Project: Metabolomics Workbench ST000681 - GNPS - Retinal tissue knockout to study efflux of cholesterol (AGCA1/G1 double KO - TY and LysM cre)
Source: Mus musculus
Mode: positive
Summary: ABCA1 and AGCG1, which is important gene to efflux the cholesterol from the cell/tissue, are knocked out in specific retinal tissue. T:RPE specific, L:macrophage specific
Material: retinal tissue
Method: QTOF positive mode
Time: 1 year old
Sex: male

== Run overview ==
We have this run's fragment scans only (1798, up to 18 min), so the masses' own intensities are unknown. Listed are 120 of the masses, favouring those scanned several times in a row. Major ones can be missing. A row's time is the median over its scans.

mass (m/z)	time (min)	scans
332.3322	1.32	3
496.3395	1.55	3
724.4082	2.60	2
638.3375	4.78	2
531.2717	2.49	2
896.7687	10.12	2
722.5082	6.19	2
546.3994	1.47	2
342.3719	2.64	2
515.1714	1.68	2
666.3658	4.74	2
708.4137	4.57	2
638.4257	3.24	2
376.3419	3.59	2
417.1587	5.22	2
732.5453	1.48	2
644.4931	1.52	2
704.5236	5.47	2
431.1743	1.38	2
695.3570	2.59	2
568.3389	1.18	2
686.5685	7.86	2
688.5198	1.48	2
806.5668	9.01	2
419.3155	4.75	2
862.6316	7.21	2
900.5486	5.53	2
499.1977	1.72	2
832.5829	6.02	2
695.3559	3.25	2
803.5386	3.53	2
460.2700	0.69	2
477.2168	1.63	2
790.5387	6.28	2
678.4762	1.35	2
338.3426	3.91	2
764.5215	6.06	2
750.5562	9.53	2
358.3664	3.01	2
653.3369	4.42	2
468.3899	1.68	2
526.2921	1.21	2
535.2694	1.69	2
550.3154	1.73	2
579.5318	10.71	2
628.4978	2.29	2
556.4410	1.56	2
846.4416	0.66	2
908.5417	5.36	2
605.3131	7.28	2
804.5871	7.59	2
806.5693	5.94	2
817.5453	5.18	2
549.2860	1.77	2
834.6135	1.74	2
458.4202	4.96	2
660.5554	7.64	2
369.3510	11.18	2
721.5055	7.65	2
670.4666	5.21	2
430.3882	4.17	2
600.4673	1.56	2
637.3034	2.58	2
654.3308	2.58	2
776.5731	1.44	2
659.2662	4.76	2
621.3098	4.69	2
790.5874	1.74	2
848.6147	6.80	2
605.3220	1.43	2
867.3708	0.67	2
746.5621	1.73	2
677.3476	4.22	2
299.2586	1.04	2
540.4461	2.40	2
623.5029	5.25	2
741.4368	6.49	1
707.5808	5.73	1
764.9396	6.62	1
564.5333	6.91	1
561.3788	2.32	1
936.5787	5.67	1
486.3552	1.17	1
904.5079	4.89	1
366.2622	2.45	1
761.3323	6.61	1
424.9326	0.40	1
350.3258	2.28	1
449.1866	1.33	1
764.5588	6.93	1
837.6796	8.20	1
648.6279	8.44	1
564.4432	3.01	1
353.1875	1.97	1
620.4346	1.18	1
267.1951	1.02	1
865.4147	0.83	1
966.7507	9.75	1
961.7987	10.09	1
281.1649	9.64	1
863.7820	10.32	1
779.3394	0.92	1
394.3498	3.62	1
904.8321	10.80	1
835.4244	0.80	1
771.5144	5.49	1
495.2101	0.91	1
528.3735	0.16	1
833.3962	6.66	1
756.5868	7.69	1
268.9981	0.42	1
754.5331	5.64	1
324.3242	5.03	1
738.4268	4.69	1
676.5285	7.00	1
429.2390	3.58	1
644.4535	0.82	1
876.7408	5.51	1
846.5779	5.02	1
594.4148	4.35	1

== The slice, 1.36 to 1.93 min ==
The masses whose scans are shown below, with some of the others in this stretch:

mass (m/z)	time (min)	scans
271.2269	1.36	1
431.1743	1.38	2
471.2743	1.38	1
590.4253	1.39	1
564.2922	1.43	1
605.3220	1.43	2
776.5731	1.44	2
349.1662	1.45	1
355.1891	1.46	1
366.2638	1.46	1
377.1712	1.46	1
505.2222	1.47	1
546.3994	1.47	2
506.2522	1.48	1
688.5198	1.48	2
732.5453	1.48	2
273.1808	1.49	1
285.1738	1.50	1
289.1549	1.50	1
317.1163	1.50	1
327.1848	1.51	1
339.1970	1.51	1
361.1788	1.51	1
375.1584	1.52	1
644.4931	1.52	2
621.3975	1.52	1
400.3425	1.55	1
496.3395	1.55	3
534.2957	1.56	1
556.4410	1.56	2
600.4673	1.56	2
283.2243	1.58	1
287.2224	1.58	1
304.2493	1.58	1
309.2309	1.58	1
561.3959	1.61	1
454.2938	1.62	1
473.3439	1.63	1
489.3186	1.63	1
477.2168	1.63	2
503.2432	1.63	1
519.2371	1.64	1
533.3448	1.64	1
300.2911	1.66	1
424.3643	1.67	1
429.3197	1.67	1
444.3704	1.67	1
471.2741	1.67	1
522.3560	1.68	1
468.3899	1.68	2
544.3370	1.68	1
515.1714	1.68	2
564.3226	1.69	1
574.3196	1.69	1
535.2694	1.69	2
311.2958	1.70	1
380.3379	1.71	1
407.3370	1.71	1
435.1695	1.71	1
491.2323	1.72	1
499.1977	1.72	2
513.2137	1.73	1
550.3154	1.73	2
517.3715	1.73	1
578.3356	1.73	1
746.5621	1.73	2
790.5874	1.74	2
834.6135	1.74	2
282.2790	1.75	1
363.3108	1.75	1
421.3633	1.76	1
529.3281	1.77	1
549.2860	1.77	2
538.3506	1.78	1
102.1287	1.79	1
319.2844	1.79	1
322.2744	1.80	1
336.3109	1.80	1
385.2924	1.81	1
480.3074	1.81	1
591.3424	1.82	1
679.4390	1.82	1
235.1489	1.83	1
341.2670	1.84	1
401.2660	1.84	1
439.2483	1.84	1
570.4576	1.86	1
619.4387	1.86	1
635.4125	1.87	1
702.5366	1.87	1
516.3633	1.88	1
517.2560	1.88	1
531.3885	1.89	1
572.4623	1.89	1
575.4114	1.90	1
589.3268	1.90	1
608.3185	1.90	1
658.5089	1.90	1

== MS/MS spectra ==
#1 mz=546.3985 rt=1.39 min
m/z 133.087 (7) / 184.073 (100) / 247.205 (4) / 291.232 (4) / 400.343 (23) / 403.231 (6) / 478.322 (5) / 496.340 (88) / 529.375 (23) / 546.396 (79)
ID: Neutral losses: NH3 to 529.375, C6H10O4 to 400.343.

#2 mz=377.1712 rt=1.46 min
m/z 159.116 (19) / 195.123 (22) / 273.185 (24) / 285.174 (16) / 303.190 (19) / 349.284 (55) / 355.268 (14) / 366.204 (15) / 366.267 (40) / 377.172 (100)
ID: Ion formula C22H26NaO4+; adduct and structure open. Another ion of the same compound would help confirm this. Much of the strong signal is not assigned to this ion.

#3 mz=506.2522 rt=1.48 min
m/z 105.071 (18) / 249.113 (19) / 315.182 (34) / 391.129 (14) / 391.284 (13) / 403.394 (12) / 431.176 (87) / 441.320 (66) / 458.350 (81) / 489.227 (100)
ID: Neutral losses: NH3 to 489.227. Small ions: 105.071 C8H9+.

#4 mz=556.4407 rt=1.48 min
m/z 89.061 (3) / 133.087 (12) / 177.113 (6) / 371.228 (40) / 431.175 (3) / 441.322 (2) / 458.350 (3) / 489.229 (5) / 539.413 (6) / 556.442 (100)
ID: Tentatively Octaethylene glycol monododecyl ether, CCCCCCCCCCCCOCCOCCOCCOCCOCCOCCOCCOCCO or a related isomer (C28H58O9, [M+NH4]+). (p = 0.70). Likely class: Organooxygen compounds.
Peak assignments: 556.442: precursor; 539.413: C28H59O9+ (loss of NH3); 458.350: C25H48NO6+; 371.228: C16H35O9+ (loss of C12H27N); 177.113: C8H17O4+; 133.087: C6H13O3+

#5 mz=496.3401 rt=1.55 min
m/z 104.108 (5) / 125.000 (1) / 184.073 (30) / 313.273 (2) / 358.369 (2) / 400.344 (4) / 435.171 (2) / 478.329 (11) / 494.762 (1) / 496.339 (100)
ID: Lipid: LPC 16:0 (C24H50NO7P, [M+H]+). Branching and the place of the chain on the backbone are not determined.
Peak assignments: 496.339: precursor; 478.329: C24H49NO6P+ (loss of H2O); 400.344: C23H46NO4+ (loss of CH5O3P); 358.369: C22H48NO2+ (loss of C2H3O5P); 313.273: C19H37O3+ (loss of C5H14NO4P); 184.073: C5H15NO4P+; 125.000: C2H6O4P+; 104.108: C5H14NO+

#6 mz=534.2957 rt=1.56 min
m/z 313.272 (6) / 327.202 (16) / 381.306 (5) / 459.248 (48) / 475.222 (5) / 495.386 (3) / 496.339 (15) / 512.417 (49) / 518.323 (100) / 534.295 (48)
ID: Elutes with scan 5, and together they fit one molecule, C24H50NO7P, as [M+H]+ there and [M+K]+ here. The ion is then C24H50KNO7P+.

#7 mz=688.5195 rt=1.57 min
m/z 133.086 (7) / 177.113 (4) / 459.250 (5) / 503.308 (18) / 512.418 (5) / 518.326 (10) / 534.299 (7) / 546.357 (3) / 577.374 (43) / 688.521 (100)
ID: Ion formula probably C34H74NO12+. A better scan would help confirm this.

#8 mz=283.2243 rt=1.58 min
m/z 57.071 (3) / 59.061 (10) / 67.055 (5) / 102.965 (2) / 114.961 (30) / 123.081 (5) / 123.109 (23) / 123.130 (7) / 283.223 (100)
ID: Small ions: 67.055 C5H7+, 59.061 C2H7N2+, 57.071 C4H9+.

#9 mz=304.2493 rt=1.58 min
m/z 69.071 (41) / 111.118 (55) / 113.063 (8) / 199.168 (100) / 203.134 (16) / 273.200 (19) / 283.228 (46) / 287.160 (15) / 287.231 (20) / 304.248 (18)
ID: Ion formula C16H34NO4+; adduct and structure open. A better scan would help confirm this.

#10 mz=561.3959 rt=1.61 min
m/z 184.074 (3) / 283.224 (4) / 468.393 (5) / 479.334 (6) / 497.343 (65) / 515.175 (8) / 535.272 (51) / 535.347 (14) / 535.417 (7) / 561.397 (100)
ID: Comes out with scan 4, and the two masses fit one molecule, C28H58O9, as [M+NH4]+ there and [M+Na]+ here. The ion is then C28H58NaO9+.

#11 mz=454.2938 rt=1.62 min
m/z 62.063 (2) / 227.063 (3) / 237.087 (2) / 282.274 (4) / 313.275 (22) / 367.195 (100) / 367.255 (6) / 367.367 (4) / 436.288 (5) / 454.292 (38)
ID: Ion formula probably C21H45NO7P+. A better scan would help confirm this. Much of the strong signal is not assigned to this ion.

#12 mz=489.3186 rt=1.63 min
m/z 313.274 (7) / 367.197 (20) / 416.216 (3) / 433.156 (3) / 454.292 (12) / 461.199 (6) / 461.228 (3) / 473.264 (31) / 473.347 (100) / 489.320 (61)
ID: Ion formula probably C29H45O6+. Possibly formed in the source. Much of the strong signal is not assigned to this ion.

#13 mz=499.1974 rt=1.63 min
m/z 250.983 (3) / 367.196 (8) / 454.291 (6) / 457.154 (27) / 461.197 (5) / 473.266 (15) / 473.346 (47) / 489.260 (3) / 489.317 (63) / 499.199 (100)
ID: Ion formula probably C22H38NaO7P2+. Another ion of the same compound would help confirm this.

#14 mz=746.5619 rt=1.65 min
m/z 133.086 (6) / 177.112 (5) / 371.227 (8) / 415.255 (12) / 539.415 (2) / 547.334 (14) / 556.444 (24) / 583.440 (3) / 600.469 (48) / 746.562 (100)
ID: Ion C37H80NO13+, likely [M+NH4]+ of C37H76O13; structure open.

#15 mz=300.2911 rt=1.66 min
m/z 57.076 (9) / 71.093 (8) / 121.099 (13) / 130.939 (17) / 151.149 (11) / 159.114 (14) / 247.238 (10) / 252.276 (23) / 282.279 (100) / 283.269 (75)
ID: Ion formula C18H38NO2+; adduct and structure open.

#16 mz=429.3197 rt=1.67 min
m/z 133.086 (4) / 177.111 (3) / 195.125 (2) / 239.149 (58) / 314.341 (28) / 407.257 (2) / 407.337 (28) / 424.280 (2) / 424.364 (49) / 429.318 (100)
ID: Ion formula probably C22H46NaO6+. Another ion of the same compound would help confirm this.

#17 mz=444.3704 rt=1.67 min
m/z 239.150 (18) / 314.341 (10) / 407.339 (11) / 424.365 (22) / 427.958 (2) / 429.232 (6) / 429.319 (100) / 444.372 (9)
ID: Ion formula probably C25H50NO5+. A better scan would help confirm this. Much of the strong signal is not assigned to this ion.

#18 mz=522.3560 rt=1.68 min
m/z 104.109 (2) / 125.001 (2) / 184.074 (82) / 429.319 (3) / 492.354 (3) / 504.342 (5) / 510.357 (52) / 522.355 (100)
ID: [M+H]+ of LPC 18:1, C26H52NO7P (rule-based lipid annotation).
Peak assignments: 522.355: precursor; 504.342: C26H51NO6P+ (loss of H2O); 184.074: C5H15NO4P+

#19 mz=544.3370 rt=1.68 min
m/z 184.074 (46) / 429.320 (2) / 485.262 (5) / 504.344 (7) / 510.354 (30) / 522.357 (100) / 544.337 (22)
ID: Comes out with scan 18, and together they fit one molecule, C26H52NO7P, as [M+H]+ there and [M+Na]+ here. So this ion is probably C26H52NNaO7P+.

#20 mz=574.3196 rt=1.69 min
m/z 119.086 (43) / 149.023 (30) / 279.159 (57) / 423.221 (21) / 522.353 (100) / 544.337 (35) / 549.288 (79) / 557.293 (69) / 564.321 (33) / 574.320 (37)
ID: Neutral losses: NH3 to 557.293. Small ions: 119.086 C9H11+.

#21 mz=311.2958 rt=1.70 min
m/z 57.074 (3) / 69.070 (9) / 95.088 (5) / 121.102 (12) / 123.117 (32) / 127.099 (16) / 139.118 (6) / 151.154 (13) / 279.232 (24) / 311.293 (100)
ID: Ion formula probably C20H39O2+. A better scan would help confirm this.

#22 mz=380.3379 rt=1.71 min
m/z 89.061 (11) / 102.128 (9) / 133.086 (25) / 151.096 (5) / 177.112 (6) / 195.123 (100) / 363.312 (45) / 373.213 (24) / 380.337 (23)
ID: [M+NH4]+ of C20H42O5; probably 3,6,9,12-Tetraoxatetracosan-1-ol, CCCCCCCCCCCCOCCOCCOCCOCCO or a near isomer. (p = 0.78). Likely class: Organooxygen compounds.
Peak assignments: 380.337: precursor; 363.312: C20H43O5+ (loss of NH3); 195.123: C8H19O5+ (loss of C12H27N); 151.096: C6H15O4+

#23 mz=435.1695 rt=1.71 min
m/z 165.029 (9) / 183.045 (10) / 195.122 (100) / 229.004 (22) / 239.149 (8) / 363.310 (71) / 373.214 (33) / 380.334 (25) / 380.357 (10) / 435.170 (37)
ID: Ion formula probably C19H33O7P2+. A better scan would help confirm this.

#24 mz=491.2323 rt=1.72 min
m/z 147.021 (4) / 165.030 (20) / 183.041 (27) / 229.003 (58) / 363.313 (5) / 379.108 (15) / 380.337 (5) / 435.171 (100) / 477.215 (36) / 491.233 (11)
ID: Ion formula probably C23H41O7P2+. (p = 0.59).
Peak assignments: 491.233: precursor; 477.215: C22H39O7P2+ (loss of CH2); 435.171: C19H33O7P2+ (loss of C4H8); 379.108: C15H25O7P2+ (loss of C8H16); 229.003: C5H11O6P2+; 165.030: C5H10O4P+

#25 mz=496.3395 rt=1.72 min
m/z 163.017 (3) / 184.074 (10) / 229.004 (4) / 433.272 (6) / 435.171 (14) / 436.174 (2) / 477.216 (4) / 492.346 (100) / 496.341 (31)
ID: Ion formula C24H51NO7P+; adduct and structure open. Much of the strong signal is not assigned to this ion.

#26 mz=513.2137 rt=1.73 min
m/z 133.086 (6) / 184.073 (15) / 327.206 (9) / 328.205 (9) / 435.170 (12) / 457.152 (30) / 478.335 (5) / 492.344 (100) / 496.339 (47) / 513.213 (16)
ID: Neutral losses: C4H8 to 457.152, C6H6 to 435.170.

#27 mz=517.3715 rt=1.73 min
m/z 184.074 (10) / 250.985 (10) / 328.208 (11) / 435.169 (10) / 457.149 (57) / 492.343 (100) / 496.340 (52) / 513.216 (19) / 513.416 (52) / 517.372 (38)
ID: Ion formula probably C26H54NaO8+. Another ion of the same compound would help confirm this. Much of the strong signal is not assigned to this ion.

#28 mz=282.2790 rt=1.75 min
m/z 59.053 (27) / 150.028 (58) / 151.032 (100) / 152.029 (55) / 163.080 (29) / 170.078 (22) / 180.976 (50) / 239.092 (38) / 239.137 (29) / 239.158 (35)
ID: Ion formula probably C18H36NO+. Much of the strong signal is not assigned to this ion.

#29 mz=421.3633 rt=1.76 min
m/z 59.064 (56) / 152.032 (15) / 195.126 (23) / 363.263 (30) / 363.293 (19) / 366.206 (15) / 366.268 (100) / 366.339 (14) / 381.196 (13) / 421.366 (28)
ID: Ion formula probably C22H49N2O5+. Another ion of the same compound would help confirm this. Much of the strong signal is not assigned to this ion.

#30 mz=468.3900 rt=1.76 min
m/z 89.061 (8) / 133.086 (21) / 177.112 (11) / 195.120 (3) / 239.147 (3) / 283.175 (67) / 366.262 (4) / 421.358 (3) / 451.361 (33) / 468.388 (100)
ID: Ion C24H54NO7+, likely [M+NH4]+ of C24H50O7; structure open. (p = 0.97). Likely class: Organooxygen compounds.
Peak assignments: 468.388: precursor; 451.361: C24H51O7+ (loss of NH3); 283.175: C12H27O7+ (loss of C12H27N)
Possible structures for C24H50O7 [M+NH4]+ (probability): Hexaethylene glycol monododecyl ether, CCCCCCCCCCCCOCCOCCOCCOCCOCCOCCO: 45%; CCCCCCCCCCC(C)OCCOCCOCCOCCOCCOCCO (in silico): 4%; CCCCCCCC(CCCC)OCCOCCOCCOCCOCCOCCO: 3%; not listed: 48%

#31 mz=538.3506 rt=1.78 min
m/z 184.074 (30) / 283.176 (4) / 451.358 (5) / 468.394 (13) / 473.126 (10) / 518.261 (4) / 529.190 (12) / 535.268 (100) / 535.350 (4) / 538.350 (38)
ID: Ion formula probably C26H53NO8P+. Much of the strong signal is not assigned to this ion.

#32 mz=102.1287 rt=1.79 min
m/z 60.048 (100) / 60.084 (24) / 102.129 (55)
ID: Ion formula probably C6H16N+. Much of the strong signal is not assigned to this ion.

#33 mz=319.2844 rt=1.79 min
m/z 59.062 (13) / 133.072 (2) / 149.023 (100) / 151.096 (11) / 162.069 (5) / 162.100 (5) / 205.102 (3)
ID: Ion formula C18H39O4+; adduct and structure open. Another ion of the same compound would help confirm this.

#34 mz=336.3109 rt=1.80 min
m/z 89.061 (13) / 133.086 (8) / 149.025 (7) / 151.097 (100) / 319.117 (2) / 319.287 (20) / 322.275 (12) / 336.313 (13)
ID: [M+NH4]+ of C18H38O4; probably Triethylene Glycol Monododecyl Ether, CCCCCCCCCCCCOCCOCCOCCO or a near isomer. (p = 0.78). Likely class: Organooxygen compounds.
Peak assignments: 336.313: precursor; 319.287: C18H39O4+ (loss of NH3); 151.097: C6H15O4+ (loss of C12H27N)

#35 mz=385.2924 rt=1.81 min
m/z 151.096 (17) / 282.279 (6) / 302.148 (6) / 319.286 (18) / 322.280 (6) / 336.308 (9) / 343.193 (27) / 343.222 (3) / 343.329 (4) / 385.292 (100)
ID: Ion formula probably C20H42NaO5+. A better scan would help confirm this.

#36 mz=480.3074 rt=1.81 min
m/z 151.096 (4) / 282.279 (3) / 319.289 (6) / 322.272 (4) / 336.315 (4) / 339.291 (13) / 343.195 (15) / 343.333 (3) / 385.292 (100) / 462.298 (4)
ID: Ion formula probably C23H47NO7P+.

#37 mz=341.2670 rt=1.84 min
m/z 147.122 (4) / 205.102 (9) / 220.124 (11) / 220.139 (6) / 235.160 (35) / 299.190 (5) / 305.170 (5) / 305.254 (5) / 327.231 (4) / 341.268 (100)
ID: Elutes with scan 34, and the two masses fit one molecule, C18H38O4, as [M+NH4]+ there and [M+Na]+ here. So this ion is probably C18H38NaO4+.

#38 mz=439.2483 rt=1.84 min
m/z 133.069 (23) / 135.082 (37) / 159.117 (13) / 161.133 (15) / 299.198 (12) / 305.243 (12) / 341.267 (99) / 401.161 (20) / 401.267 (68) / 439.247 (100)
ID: Small ions: 161.133 C12H17+, 159.117 C12H15+, 135.082 C9H11O+.

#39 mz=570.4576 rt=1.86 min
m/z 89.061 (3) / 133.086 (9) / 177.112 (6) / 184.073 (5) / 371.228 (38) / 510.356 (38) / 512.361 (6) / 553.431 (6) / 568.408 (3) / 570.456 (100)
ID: Ion C29H64NO9+, likely [M+NH4]+ of C29H60O9; structure open. (p = 0.89).
Peak assignments: 570.456: precursor; 553.431: C29H61O9+ (loss of NH3); 371.228: C16H35O9+ (loss of C13H29N); 177.112: C8H17O4+; 133.086: C6H13O3+; 89.061: C4H9O2+
Possible structures for C29H60O9 [M+NH4]+ (probability): CCCCCCCCCCCC(C)OCCOCCOCCOCCOCCOCCOCCOCCO: 23%; CCCCCCCCCCCCCOCCOCCOCCOCCOCCOCCOCCOCCO: 6%; CCCCCCC(CCCCCC)OCCOCCOCCOCCOCCOCCOCCOCCO (in silico): 3%; not listed: 68%

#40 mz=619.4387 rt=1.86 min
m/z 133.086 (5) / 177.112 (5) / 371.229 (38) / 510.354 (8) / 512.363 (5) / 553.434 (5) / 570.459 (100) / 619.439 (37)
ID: Ion formula probably C31H64NaO10+. Another ion of the same compound would help confirm this. Much of the strong signal is not assigned to this ion.

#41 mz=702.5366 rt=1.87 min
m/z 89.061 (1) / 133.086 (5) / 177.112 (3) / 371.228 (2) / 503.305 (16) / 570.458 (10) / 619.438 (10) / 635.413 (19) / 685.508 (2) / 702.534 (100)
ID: Ion formula probably C35H76NO12+.

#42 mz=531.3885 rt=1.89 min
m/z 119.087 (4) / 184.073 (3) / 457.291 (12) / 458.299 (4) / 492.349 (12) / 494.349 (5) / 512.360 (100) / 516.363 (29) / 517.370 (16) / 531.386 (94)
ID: Ion formula probably C27H56NaO8+. Another ion of the same compound would help confirm this.

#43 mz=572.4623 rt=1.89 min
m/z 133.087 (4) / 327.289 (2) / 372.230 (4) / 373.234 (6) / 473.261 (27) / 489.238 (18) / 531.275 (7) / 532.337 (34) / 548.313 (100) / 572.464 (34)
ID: Ion formula probably C29H64NO9+. What was isolated is the M+2 isotope of that ion.

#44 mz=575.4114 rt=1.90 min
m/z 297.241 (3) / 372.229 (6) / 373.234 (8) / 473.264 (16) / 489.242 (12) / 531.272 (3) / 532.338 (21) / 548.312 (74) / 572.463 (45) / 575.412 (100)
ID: Appears at about the same time as scan 39, and together they fit one molecule, C29H60O9, as [M+NH4]+ there and [M+Na]+ here. The ion is then C29H60NaO9+.

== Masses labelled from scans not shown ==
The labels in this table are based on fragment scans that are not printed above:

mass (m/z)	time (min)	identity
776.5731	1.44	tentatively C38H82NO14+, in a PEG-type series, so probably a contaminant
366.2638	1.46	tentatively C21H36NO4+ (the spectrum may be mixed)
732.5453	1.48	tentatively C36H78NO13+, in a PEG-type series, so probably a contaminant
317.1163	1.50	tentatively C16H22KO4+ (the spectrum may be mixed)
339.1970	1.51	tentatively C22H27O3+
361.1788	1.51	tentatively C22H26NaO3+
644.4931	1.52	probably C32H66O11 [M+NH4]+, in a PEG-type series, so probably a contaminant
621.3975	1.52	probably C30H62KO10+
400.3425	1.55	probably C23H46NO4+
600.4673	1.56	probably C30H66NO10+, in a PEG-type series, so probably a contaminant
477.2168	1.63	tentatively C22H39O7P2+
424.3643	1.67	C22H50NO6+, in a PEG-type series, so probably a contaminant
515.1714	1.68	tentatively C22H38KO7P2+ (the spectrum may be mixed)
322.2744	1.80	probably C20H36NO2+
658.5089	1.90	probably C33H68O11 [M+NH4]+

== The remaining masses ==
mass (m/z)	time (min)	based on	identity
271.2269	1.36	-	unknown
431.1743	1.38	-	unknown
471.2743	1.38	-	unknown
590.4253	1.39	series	likely a PEG-type polymer or detergent, one of a series with steps of C2H4O
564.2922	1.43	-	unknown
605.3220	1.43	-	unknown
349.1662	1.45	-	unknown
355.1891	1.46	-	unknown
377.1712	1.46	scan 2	probably C22H26NaO4+ (the spectrum may be mixed)
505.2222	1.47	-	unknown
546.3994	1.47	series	likely a PEG-type polymer or detergent, one of a series with steps of C2H4O
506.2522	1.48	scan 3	unknown
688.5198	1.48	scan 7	tentatively C34H74NO12+, in a PEG-type series, so probably a contaminant
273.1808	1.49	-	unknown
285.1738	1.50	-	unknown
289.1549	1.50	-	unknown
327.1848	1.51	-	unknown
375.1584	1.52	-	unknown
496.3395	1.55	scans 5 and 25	LPC 16:0, C24H50NO7P [M+H]+
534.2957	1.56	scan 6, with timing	probably [M+K]+ of the molecule that gives 496.3395 (LPC 16:0)
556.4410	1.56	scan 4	tentatively Octaethylene glycol monododecyl ether or an isomer, C28H58O9 [M+NH4]+, usually a lab contaminant
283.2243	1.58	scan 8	unknown
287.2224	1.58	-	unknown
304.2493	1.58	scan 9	probably C16H34NO4+
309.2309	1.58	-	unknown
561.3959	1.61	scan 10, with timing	probably [M+Na]+ of the molecule that gives 556.4410 (tentatively Octaethylene glycol monododecyl ether or an isomer), usually a lab contaminant
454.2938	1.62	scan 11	tentatively C21H45NO7P+ (the spectrum may be mixed)
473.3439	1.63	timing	probably [M+Na]+ of the molecule that gives 468.3899 (C24H50O7), in a PEG-type series, so probably a contaminant
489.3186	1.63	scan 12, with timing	tentatively C29H45O6+ (the spectrum may be mixed), though it may just be [M+K]+ of the molecule that gives 468.3899 (C24H50O7)
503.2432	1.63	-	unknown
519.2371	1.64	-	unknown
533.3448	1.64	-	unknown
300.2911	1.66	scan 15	probably C18H38NO2+
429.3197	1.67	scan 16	tentatively C22H46NaO6+, in a PEG-type series, so probably a contaminant
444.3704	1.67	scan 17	tentatively C25H50NO5+ (the spectrum may be mixed)
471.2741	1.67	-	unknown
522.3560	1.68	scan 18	LPC 18:1, C26H52NO7P [M+H]+
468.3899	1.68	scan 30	probably C24H50O7 [M+NH4]+, in a PEG-type series, so probably a contaminant
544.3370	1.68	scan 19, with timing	probably [M+Na]+ of the molecule that gives 522.3560 (LPC 18:1)
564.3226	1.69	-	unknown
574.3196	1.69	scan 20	unknown
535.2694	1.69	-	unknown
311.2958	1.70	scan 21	tentatively C20H39O2+
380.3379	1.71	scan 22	likely 3,6,9,12-Tetraoxatetracosan-1-ol or an isomer, C20H42O5 [M+NH4]+, usually a lab contaminant
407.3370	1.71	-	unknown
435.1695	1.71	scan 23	tentatively C19H33O7P2+
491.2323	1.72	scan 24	tentatively C23H41O7P2+
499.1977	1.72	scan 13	tentatively C22H38NaO7P2+
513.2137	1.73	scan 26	unknown
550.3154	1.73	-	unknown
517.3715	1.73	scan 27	tentatively C26H54NaO8+ (the spectrum may be mixed), in a PEG-type series, so probably a contaminant
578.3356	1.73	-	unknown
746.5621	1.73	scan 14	probably C37H76O13 [M+NH4]+
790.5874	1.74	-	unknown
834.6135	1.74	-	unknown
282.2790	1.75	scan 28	tentatively C18H36NO+ (the spectrum may be mixed)
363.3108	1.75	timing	probably [M+H]+ of the molecule that gives 380.3379 (likely 3,6,9,12-Tetraoxatetracosan-1-ol or an isomer), usually a lab contaminant
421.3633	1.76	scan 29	tentatively C22H49N2O5+ (the spectrum may be mixed)
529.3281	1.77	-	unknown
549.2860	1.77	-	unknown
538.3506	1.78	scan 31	tentatively C26H53NO8P+ (the spectrum may be mixed)
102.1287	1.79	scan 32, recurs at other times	tentatively C6H16N+ (the spectrum may be mixed) (perhaps background, or a peak's tail)
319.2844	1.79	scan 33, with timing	probably [M+H]+ of the molecule that gives 336.3109 (likely Triethylene Glycol Monododecyl Ether or an isomer), usually a lab contaminant
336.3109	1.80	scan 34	likely Triethylene Glycol Monododecyl Ether or an isomer, C18H38O4 [M+NH4]+, usually a lab contaminant
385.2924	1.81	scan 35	tentatively C20H42NaO5+, in a PEG-type series, so probably a contaminant
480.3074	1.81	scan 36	tentatively C23H47NO7P+
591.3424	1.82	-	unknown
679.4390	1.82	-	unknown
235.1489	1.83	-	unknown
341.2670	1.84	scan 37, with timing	probably [M+Na]+ of the molecule that gives 336.3109 (likely Triethylene Glycol Monododecyl Ether or an isomer), usually a lab contaminant
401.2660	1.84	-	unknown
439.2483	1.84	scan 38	unknown
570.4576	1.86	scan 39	probably C29H60O9 [M+NH4]+, in a PEG-type series, so probably a contaminant
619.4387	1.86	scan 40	tentatively C31H64NaO10+ (the spectrum may be mixed)
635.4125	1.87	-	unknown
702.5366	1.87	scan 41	tentatively C35H76NO12+
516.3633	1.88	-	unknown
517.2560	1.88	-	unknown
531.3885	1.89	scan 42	tentatively C27H56NaO8+
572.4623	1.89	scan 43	perhaps an isotope peak of C29H64NO9+
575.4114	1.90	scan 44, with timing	probably [M+Na]+ of the molecule that gives 570.4576 (C29H60O9), in a PEG-type series, so probably a contaminant
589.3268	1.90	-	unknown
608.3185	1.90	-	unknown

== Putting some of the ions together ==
- At 1.55 min, 2 masses probably come from one molecule, LPC 16:0 (C24H50NO7P): 496.3395 [M+H]+ and 534.2957 [M+K]+.
- At 1.56 min, 2 masses probably come from one molecule, tentatively Octaethylene glycol monododecyl ether or an isomer (C28H58O9), usually a lab contaminant: 556.4410 [M+NH4]+ and 561.3959 [M+Na]+.
- At 1.68 min, 2 masses probably come from one molecule, LPC 18:1 (C26H52NO7P): 522.3560 [M+H]+ and 544.3370 [M+Na]+.
- At 1.68 min, 2 masses probably come from one molecule, C24H50O7, in a PEG-type series, so probably a contaminant: 468.3899 [M+NH4]+ and 473.3439 [M+Na]+.
- At 1.71 min, 2 masses probably come from one molecule, likely 3,6,9,12-Tetraoxatetracosan-1-ol or an isomer (C20H42O5), usually a lab contaminant: 380.3379 [M+NH4]+ and 363.3108 [M+H]+.
- At 1.80 min, 3 masses probably come from one molecule, likely Triethylene Glycol Monododecyl Ether or an isomer (C18H38O4), usually a lab contaminant: 336.3109 [M+NH4]+, 319.2844 [M+H]+ and 341.2670 [M+Na]+.
- At 1.86 min, 2 masses probably come from one molecule, C29H60O9, in a PEG-type series, so probably a contaminant: 570.4576 [M+NH4]+ and 575.4114 [M+Na]+.